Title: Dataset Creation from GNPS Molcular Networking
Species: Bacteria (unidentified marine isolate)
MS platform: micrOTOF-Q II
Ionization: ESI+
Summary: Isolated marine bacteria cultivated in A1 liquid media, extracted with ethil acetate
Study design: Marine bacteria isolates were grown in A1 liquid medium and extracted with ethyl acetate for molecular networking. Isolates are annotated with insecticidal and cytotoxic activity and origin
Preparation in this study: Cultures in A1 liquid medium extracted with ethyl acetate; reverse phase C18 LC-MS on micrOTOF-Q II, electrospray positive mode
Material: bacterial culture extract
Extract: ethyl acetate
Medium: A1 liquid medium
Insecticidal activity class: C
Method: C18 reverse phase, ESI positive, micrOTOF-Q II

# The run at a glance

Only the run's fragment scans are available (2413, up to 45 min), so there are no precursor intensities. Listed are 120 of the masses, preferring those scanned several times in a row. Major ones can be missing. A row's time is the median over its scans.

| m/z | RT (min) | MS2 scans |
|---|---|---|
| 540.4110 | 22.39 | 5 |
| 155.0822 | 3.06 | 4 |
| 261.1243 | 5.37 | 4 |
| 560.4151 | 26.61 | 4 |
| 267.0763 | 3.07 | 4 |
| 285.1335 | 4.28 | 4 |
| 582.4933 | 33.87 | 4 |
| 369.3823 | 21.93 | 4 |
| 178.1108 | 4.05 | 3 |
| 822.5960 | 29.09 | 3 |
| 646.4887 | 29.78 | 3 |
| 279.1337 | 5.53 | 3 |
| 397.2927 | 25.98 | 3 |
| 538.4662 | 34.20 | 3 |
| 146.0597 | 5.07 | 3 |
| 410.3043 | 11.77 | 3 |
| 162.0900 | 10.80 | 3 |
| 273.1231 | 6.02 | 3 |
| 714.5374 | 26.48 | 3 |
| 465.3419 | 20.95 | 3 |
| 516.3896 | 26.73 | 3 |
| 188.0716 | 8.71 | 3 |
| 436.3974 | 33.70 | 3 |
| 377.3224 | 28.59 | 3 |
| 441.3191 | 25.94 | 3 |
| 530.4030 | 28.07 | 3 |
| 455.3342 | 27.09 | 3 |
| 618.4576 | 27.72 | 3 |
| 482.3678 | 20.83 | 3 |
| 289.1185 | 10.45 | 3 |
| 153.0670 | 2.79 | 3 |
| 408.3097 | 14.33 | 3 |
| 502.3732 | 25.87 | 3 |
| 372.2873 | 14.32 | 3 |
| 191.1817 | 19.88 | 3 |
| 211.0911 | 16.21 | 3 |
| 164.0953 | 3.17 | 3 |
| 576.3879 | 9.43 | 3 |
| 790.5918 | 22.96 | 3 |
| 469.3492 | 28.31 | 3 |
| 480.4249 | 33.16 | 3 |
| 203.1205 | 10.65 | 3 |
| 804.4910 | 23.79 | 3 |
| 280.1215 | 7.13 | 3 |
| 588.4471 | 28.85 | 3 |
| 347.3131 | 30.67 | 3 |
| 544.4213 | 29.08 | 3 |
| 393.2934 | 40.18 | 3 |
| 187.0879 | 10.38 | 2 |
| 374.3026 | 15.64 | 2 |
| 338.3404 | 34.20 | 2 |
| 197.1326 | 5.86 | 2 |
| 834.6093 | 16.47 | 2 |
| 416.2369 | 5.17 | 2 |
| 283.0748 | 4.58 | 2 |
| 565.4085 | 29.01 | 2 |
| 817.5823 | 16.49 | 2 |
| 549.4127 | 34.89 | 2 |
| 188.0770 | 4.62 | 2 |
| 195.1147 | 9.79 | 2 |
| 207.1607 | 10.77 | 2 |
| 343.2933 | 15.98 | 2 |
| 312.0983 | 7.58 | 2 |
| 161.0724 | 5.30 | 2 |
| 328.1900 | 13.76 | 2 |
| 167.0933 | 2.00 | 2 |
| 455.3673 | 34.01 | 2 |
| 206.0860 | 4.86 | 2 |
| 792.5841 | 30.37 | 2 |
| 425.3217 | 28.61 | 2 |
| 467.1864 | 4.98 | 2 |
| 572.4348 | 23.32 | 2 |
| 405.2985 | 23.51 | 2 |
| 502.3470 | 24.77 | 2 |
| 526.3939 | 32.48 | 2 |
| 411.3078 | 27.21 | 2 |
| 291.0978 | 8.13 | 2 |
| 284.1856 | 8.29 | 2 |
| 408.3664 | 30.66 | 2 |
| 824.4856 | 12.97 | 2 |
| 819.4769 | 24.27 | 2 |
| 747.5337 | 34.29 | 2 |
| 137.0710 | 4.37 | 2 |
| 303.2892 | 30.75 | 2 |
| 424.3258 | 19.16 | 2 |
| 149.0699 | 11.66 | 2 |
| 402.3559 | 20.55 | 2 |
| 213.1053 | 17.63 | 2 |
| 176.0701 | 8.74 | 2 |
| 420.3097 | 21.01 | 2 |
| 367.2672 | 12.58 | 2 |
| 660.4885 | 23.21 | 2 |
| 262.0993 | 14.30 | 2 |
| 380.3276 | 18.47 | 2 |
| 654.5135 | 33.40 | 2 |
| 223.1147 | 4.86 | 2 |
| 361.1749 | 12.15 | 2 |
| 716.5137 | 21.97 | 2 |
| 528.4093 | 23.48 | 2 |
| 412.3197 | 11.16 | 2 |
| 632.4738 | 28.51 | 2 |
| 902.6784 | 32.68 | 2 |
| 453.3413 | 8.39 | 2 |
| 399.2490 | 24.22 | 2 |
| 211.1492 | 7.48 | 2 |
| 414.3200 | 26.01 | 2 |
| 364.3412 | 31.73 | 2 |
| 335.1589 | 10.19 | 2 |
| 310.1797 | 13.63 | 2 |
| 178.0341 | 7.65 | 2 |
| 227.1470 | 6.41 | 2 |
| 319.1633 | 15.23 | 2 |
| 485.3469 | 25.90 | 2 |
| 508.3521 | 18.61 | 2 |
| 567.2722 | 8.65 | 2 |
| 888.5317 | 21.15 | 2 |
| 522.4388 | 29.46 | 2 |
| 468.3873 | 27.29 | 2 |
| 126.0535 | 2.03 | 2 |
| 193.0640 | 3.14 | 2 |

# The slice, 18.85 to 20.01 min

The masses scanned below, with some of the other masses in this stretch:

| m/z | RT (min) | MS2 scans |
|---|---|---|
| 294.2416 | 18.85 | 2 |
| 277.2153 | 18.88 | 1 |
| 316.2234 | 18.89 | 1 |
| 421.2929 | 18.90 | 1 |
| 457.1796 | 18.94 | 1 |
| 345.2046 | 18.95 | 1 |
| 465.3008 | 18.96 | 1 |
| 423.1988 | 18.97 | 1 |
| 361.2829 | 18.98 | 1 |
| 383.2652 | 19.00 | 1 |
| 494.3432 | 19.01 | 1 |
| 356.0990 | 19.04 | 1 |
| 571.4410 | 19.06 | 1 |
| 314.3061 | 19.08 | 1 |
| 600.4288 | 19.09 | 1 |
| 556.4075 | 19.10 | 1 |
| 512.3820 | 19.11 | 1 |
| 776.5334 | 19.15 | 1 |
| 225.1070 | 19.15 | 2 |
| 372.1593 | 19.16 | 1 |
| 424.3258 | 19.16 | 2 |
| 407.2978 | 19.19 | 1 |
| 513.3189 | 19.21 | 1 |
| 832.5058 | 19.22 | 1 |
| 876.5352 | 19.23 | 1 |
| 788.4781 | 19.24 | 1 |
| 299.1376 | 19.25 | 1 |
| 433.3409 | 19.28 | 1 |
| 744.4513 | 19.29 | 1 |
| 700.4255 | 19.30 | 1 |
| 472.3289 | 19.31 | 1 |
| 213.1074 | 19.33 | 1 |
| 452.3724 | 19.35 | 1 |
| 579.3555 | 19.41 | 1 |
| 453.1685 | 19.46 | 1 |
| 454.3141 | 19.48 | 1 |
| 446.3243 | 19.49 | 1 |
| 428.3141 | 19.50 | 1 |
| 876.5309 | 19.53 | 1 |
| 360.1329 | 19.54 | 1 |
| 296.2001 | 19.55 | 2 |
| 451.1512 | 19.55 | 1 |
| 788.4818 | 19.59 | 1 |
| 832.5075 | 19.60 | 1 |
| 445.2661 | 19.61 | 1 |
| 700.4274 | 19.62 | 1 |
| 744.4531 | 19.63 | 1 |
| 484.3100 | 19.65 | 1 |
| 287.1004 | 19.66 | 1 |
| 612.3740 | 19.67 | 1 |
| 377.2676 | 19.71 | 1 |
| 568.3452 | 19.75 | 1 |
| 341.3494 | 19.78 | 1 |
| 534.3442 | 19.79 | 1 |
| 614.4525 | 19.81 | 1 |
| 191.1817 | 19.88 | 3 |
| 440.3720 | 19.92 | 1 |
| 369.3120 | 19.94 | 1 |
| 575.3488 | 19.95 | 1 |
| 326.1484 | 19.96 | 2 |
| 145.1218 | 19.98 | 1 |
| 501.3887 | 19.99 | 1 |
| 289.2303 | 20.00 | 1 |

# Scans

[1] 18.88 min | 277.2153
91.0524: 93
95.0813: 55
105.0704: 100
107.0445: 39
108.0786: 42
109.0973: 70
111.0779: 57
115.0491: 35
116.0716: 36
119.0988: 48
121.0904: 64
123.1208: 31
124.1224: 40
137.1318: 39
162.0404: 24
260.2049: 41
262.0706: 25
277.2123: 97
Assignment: Best ion formula, uncertain: C18H29O2+. This ion alone may not settle the call. Some main peaks are unassigned, so the spectrum may be mixed.

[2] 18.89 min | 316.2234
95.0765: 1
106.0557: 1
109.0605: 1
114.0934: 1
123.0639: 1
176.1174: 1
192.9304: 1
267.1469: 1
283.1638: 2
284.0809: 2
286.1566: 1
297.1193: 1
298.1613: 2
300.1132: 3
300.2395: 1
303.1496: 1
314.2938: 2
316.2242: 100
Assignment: Best ion formula, uncertain: C18H31NNaO2+. This ion alone may not settle the call.

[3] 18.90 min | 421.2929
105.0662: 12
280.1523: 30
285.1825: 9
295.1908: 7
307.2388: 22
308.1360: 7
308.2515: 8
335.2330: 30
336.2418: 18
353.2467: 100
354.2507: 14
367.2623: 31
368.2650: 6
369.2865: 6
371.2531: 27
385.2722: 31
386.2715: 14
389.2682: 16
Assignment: Tentatively COC(=O)CCC(C)C1CCC2C3C(O)CC4CC(O)CCC4(C)C3CC(=O)C12C or a related isomer (C25H40O5, [M+H]+). Confidence 0.61. Class: Steroids and steroid derivatives.
Candidates for C25H40O5 [M+H]+, with the chance of each:
COC(=O)CCC(C)C1CCC2C3C(O)CC4CC(O)CCC4(C)C3CC(=O)C12C (0.37)
COC(=O)CCC(C)C1CCC2C3CCC4CC(O)CCC4(C)C3C(O)C(=O)C12C (0.07)
other (0.56)
Peak formulas, by exact mass:
389.2682 C24H37O4+ (loss of CH4O)
385.2722 C25H37O3+ (loss of 2 H2O)
371.2531 C24H35O3+
367.2623 C25H35O2+ (loss of 3 H2O)
353.2467 C24H33O2+
335.2330 C24H31O+
307.2388 C23H31+
295.1908 C17H27O4+ (loss of C8H14O)

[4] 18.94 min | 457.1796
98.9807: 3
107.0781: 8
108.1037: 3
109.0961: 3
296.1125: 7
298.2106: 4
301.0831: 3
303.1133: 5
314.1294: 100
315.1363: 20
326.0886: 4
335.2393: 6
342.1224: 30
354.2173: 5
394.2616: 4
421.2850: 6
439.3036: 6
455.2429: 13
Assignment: Candidate ion formulas, none certain: C22H31ClKN4O2+, score 0.52. The first would be C22H31ClN4O2 as [M+K]+. Assuming C22H31ClKN4O2+: fragment formulas: 354.2173 C21H28N3O2+, 342.1224 C20H21ClNO2+, 335.2393 C18H31N4O2+.

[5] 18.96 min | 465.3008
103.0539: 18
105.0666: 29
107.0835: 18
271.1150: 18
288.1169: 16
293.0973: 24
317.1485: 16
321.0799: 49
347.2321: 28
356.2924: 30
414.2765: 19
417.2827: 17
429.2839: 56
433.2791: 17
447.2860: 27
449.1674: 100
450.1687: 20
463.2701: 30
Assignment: Precursor loses H2O to 447.2860.

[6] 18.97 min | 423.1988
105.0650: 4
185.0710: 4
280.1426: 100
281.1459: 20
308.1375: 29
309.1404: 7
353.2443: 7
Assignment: C23H27N4O4+; most likely C23H26N4O4 as [M+H]+. No structure assigned. Confidence 0.94. Class: Carboxylic acids and derivatives.
Candidates for C23H26N4O4 [M+H]+, with the chance of each:
CCC(C)C(NC(=O)c1cc2c(cn1)[nH]c1ccccc12)C(=O)N1CCCC1C(=O)O (0.18)
CC(C)CC(NC(=O)c1cc2c(cn1)[nH]c1ccccc12)C(=O)N1CCCC1C(=O)O (0.15)
other (0.67)
Peak formulas, by exact mass:
308.1375 C18H18N3O2+ (loss of C5H9NO2)
280.1426 C17H18N3O+ (loss of C6H9NO3)
185.0710 C11H9N2O+

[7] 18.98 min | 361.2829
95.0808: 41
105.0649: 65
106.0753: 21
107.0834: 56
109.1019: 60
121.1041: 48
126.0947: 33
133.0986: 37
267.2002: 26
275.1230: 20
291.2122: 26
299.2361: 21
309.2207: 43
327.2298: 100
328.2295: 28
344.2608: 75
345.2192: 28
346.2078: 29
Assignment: By mass alone: 109.1019 C8H13+. Candidate ion formulas, none certain: C22H37N2O2+, score 0.48.

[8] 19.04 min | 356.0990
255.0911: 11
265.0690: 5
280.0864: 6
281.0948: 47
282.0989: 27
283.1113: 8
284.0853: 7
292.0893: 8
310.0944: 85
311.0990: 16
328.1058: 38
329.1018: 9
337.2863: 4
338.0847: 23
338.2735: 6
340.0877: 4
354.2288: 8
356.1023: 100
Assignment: C21H14N3O3+; most likely C21H13N3O3 as [M+H]+. No structure assigned. Confidence 0.93.
Candidates for C21H13N3O3 [M+H]+, with the chance of each:
O=C(O)c1cc2c([nH]c3ccccc32)c(=O)c(-c2c[nH]c3ccccc23)n1 (0.33)
Pityriacitrin B, O=C(O)c1cc2c([nH]c3ccccc32)c(C(=O)c2c[nH]c3ccccc23)n1 (0.04)
other (0.63)
Peak formulas, by exact mass:
356.1023 C21H14N3O3+ (precursor)
328.1058 C20H14N3O2+ (loss of CO)
310.0944 C20H12N3O+ (loss of CH2O2)
280.0864 C19H10N3+ (loss of C2H4O3)
255.0911 C18H11N2+ (loss of C3H3NO3)

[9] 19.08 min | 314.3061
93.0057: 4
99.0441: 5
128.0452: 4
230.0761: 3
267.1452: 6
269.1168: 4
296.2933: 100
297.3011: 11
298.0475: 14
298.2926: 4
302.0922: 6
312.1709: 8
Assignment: C19H40NO2+; most likely C19H39NO2 as [M+H]+. No structure assigned. Confidence 0.73.
Peak formulas, by exact mass:
296.2933 C19H38NO+ (loss of H2O)
99.0441 C5H7O2+

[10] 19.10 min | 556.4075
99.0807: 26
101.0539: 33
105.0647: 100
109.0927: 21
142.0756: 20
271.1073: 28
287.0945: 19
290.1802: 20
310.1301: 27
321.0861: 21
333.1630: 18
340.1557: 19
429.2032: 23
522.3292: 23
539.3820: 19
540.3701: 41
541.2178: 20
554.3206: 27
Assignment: Precursor loses NH3 to 539.3820.

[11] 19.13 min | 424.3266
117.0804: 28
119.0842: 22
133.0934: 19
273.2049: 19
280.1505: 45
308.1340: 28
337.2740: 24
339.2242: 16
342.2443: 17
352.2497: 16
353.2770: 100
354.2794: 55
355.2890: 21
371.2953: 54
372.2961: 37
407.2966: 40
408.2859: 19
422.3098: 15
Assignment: Precursor loses NH3 to 407.2966.

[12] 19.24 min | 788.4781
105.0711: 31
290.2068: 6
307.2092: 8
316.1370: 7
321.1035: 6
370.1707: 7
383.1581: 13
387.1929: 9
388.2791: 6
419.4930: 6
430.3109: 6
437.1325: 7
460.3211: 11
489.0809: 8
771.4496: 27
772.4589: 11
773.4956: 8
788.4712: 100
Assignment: Precursor loses NH3 to 771.4496.

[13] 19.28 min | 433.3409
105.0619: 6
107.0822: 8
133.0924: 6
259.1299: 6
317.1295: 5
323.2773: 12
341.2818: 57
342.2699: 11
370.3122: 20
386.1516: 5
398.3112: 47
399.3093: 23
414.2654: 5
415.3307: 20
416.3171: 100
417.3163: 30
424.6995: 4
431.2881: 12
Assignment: Best ion formula, uncertain: C26H45N2O3+. Confidence 0.80.
Peak formulas, by exact mass:
416.3171 C26H42NO3+ (loss of NH3)
415.3307 C26H43N2O2+ (loss of H2O)
370.3122 C25H40NO+ (loss of CH5NO2)
107.0822 C3H11N2O2+

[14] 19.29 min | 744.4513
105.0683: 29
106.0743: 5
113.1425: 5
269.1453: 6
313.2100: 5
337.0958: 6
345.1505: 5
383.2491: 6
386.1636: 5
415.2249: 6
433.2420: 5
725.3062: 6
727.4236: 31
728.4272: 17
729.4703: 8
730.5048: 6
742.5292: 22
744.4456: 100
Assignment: Precursor loses NH3 to 727.4236.

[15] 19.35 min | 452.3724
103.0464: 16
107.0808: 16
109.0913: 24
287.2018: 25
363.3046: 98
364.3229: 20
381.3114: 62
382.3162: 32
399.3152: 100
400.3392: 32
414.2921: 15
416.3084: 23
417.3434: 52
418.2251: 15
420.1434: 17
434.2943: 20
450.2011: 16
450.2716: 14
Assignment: Best ion formula, uncertain: C27H50NO4+.

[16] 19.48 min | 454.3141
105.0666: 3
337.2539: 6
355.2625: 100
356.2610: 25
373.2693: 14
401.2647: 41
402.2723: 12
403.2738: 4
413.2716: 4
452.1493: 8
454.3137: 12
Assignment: Composition C25H44NO6+; not identified further. Confidence 0.99. Class: Steroids and steroid derivatives.
Peak formulas, by exact mass:
454.3137 C25H44NO6+ (precursor)
401.2647 C25H37O4+ (loss of 2 H2O + NH3)
373.2693 C24H37O3+
356.2610 C23H34NO2+
355.2625 C24H35O2+

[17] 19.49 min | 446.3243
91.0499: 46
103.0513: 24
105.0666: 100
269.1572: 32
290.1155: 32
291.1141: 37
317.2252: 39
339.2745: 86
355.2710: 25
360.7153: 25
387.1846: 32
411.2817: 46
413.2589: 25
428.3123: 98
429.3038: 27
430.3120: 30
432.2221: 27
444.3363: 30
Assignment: Best ion formula, uncertain: C27H44NO4+. A better scan would help confirm this. Some main peaks are unassigned, so the spectrum may be mixed.

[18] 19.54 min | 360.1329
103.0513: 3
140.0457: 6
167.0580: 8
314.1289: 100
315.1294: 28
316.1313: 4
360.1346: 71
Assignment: Tentatively O=C(NC(Cc1ccccc1)C(=O)O)c1nccc2c1[nH]c1ccccc12 (C21H17N3O3, [M+H]+). Confidence 0.64. Class: Carboxylic acids and derivatives.
Candidates for C21H17N3O3 [M+H]+, with the chance of each:
O=C(NC(Cc1ccccc1)C(=O)O)c1nccc2c1[nH]c1ccccc12 (0.64)
O=C(NC(Cc1ccccc1)C(=O)O)c1cc2c(cn1)[nH]c1ccccc12 (0.04)
other (0.32)
Peak formulas, by exact mass:
360.1346 C21H18N3O3+ (precursor)
314.1289 C20H16N3O+ (loss of CH2O2)
167.0580 C11H7N2+ (loss of C10H11NO3)
140.0457 C5H6N3O2+

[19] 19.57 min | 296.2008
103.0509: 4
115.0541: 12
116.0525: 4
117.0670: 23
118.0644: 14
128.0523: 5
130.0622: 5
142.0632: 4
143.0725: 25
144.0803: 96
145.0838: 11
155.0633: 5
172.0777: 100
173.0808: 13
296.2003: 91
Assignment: Best ion formula, uncertain: C20H26NO+.

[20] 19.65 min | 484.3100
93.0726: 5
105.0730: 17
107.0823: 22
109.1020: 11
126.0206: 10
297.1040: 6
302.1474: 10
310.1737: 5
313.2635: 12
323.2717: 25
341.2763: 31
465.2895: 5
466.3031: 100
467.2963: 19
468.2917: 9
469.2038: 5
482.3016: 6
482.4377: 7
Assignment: Composition C26H46NO5S+; not identified further.

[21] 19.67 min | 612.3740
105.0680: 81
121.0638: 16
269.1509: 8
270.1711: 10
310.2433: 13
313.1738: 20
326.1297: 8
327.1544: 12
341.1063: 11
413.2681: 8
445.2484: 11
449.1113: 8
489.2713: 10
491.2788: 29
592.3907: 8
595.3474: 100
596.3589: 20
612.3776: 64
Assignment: Precursor loses NH3 to 595.3474.

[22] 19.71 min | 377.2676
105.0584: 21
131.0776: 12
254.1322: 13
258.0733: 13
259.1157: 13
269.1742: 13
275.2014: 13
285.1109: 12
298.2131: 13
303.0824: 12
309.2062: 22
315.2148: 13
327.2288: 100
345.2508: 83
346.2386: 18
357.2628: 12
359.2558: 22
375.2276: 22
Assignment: Best ion formula, uncertain: C23H37O4+. Some main peaks are unassigned, so the spectrum may be mixed.

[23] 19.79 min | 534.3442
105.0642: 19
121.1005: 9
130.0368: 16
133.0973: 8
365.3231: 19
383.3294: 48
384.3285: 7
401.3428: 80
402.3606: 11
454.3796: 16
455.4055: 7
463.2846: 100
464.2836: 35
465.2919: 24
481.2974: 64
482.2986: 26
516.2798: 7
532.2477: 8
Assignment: Composition C27H52NO7S+; not identified further. Confidence 0.99. Class: Steroids and steroid derivatives.
Peak formulas, by exact mass:
481.2974 C27H45O5S+ (loss of 2 H2O + NH3)
464.2836 C26H42NO4S+
463.2846 C27H43O4S+
402.3606 C23H48NO4+ (loss of C4H4O3S)
401.3428 C24H49O2S+ (loss of C3H3NO5)
383.3294 C24H47OS+ (loss of C3H5NO6)
365.3231 C24H45S+ (loss of C3H7NO7)
121.1005 C9H13+

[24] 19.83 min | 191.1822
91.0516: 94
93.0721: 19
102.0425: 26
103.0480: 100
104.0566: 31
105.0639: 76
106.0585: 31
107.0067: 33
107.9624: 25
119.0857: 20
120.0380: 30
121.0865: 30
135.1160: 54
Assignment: Not annotated.

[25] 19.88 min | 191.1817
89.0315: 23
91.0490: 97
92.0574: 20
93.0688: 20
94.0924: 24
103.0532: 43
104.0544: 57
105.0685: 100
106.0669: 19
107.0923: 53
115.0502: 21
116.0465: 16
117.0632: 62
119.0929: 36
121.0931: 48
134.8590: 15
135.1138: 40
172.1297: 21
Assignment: Best ion formula, uncertain: C14H23+. A better scan would help confirm this. Some main peaks are unassigned, so the spectrum may be mixed.

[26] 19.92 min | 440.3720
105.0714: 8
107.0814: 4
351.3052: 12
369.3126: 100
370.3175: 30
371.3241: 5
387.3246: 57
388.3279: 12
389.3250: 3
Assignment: Tentatively CC(CCC(C)(C)O)C1CCC2C3C(O)CC4CC(O)CCC4(C)C3CC(O)C12C or a related isomer (C26H46O4, [M+NH4]+). Confidence 0.51. Class: Steroids and steroid derivatives.
Candidates for C26H46O4 [M+NH4]+, with the chance of each:
CC(CCC(C)(C)O)C1CCC2C3C(O)CC4CC(O)CCC4(C)C3CC(O)C12C (0.41)
CCC(O)CCC(C)C1CCC2C3C(O)CC4CC(O)CCC4(C)C3CC(O)C12C (0.10)
other (0.49)
Peak formulas, by exact mass:
387.3246 C26H43O2+ (loss of 2 H2O + NH3)
369.3126 C26H41O+
351.3052 C26H39+

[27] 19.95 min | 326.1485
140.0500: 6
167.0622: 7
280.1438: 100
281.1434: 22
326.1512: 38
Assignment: C18H20N3O3+; most likely C18H19N3O3 as [M+H]+. No structure assigned. Confidence 1.00.
Candidates for C18H19N3O3 [M+H]+, with the chance of each:
CC(C)CC(NC(=O)c1cc2c(cn1)[nH]c1ccccc12)C(=O)O (0.09)
CCC(C)C(NC(=O)c1cc2c(cn1)[nH]c1ccccc12)C(=O)O (0.05)
other (0.86)
Peak formulas, by exact mass:
326.1512 C18H20N3O3+ (precursor)
280.1438 C17H18N3O+ (loss of CH2O2)
140.0500 C10H6N+ (loss of C8H14N2O3)

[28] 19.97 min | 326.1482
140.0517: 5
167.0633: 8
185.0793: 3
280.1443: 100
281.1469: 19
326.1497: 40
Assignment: C18H20N3O3+; most likely C18H19N3O3 as [M+H]+. No structure assigned. Confidence 1.00.
Candidates for C18H19N3O3 [M+H]+, with the chance of each:
CC(C)CC(NC(=O)c1cc2c(cn1)[nH]c1ccccc12)C(=O)O (0.09)
CCC(C)C(NC(=O)c1cc2c(cn1)[nH]c1ccccc12)C(=O)O (0.05)
other (0.86)
Peak formulas, by exact mass:
326.1497 C18H20N3O3+ (precursor)
280.1443 C17H18N3O+ (loss of CH2O2)

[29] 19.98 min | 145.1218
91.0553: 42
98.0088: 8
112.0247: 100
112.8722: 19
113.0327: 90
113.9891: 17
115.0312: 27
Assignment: Best ion formula, uncertain: C8H17O2+. Some main peaks are unassigned, so the spectrum may be mixed.

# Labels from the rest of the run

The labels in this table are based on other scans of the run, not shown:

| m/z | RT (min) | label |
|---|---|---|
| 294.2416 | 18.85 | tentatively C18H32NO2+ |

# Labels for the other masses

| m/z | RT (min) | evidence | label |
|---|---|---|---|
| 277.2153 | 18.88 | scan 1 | tentatively C18H29O2+ (the spectrum may be mixed) |
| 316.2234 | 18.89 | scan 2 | tentatively C18H31NNaO2+ |
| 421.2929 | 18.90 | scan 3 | tentatively COC(=O)CCC(C)C1CCC2C3C(O)CC4CC(O)CCC4(C)C3CC(=O)C12C or an isomer, C25H40O5 [M+H]+ |
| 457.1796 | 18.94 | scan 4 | unlabelled |
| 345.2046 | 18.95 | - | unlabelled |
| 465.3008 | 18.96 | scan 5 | unlabelled |
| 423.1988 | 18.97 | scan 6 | probably C23H26N4O4 [M+H]+ |
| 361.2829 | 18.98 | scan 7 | unlabelled |
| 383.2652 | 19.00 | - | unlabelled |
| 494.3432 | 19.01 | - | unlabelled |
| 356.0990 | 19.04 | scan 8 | probably C21H13N3O3 [M+H]+ |
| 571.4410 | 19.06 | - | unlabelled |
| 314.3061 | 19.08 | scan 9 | probably C19H39NO2 [M+H]+ |
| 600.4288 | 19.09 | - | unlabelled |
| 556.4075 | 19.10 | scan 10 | unlabelled |
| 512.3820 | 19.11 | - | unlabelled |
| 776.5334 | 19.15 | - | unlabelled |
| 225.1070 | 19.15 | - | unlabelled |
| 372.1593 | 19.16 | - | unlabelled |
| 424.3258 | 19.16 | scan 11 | unlabelled |
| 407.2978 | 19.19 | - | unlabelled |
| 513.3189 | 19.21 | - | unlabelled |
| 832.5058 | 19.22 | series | probably a PEG-type polymer or detergent, one of a series with steps of C2H4O |
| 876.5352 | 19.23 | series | probably a PEG-type polymer or detergent, one of a series with steps of C2H4O |
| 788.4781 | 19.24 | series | probably a PEG-type polymer or detergent, one of a series with steps of C2H4O |
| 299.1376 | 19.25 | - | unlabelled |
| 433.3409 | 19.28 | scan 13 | tentatively C26H45N2O3+ |
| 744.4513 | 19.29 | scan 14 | unlabelled |
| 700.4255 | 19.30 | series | probably a PEG-type polymer or detergent, one of a series with steps of C2H4O |
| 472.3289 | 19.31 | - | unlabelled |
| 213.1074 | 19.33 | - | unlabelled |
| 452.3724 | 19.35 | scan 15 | tentatively C27H50NO4+ |
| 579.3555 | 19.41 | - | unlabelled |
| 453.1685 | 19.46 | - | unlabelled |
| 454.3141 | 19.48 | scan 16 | C25H44NO6+ |
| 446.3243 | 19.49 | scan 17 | tentatively C27H44NO4+ (the spectrum may be mixed) |
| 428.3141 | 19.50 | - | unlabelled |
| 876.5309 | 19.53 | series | probably a PEG-type polymer or detergent, one of a series with steps of C2H4O |
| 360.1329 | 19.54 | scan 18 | tentatively O=C(NC(Cc1ccccc1)C(=O)O)c1nccc2c1[nH]c1ccccc12, C21H17N3O3 [M+H]+ |
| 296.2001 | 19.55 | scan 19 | tentatively C20H26NO+ |
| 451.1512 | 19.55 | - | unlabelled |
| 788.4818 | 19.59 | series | probably a PEG-type polymer or detergent, one of a series with steps of C2H4O |
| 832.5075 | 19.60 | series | probably a PEG-type polymer or detergent, one of a series with steps of C2H4O |
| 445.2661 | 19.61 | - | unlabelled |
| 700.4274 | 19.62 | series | probably a PEG-type polymer or detergent, one of a series with steps of C2H4O |
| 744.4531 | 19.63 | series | probably a PEG-type polymer or detergent, one of a series with steps of C2H4O |
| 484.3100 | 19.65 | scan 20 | probably C26H46NO5S+ |
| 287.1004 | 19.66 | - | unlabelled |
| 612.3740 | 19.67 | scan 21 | unlabelled |
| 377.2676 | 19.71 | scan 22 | tentatively C23H37O4+ (the spectrum may be mixed) |
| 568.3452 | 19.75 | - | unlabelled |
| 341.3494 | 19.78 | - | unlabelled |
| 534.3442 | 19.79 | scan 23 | C27H52NO7S+ |
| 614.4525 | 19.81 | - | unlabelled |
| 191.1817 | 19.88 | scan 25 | tentatively C14H23+ (the spectrum may be mixed) |
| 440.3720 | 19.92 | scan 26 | tentatively CC(CCC(C)(C)O)C1CCC2C3C(O)CC4CC(O)CCC4(C)C3CC(O)C12C or an isomer, C26H46O4 [M+NH4]+ |
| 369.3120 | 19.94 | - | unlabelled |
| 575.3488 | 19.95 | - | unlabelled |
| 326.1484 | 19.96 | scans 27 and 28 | probably C18H19N3O3 [M+H]+ |
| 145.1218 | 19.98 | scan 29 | tentatively C8H17O2+ (the spectrum may be mixed) |
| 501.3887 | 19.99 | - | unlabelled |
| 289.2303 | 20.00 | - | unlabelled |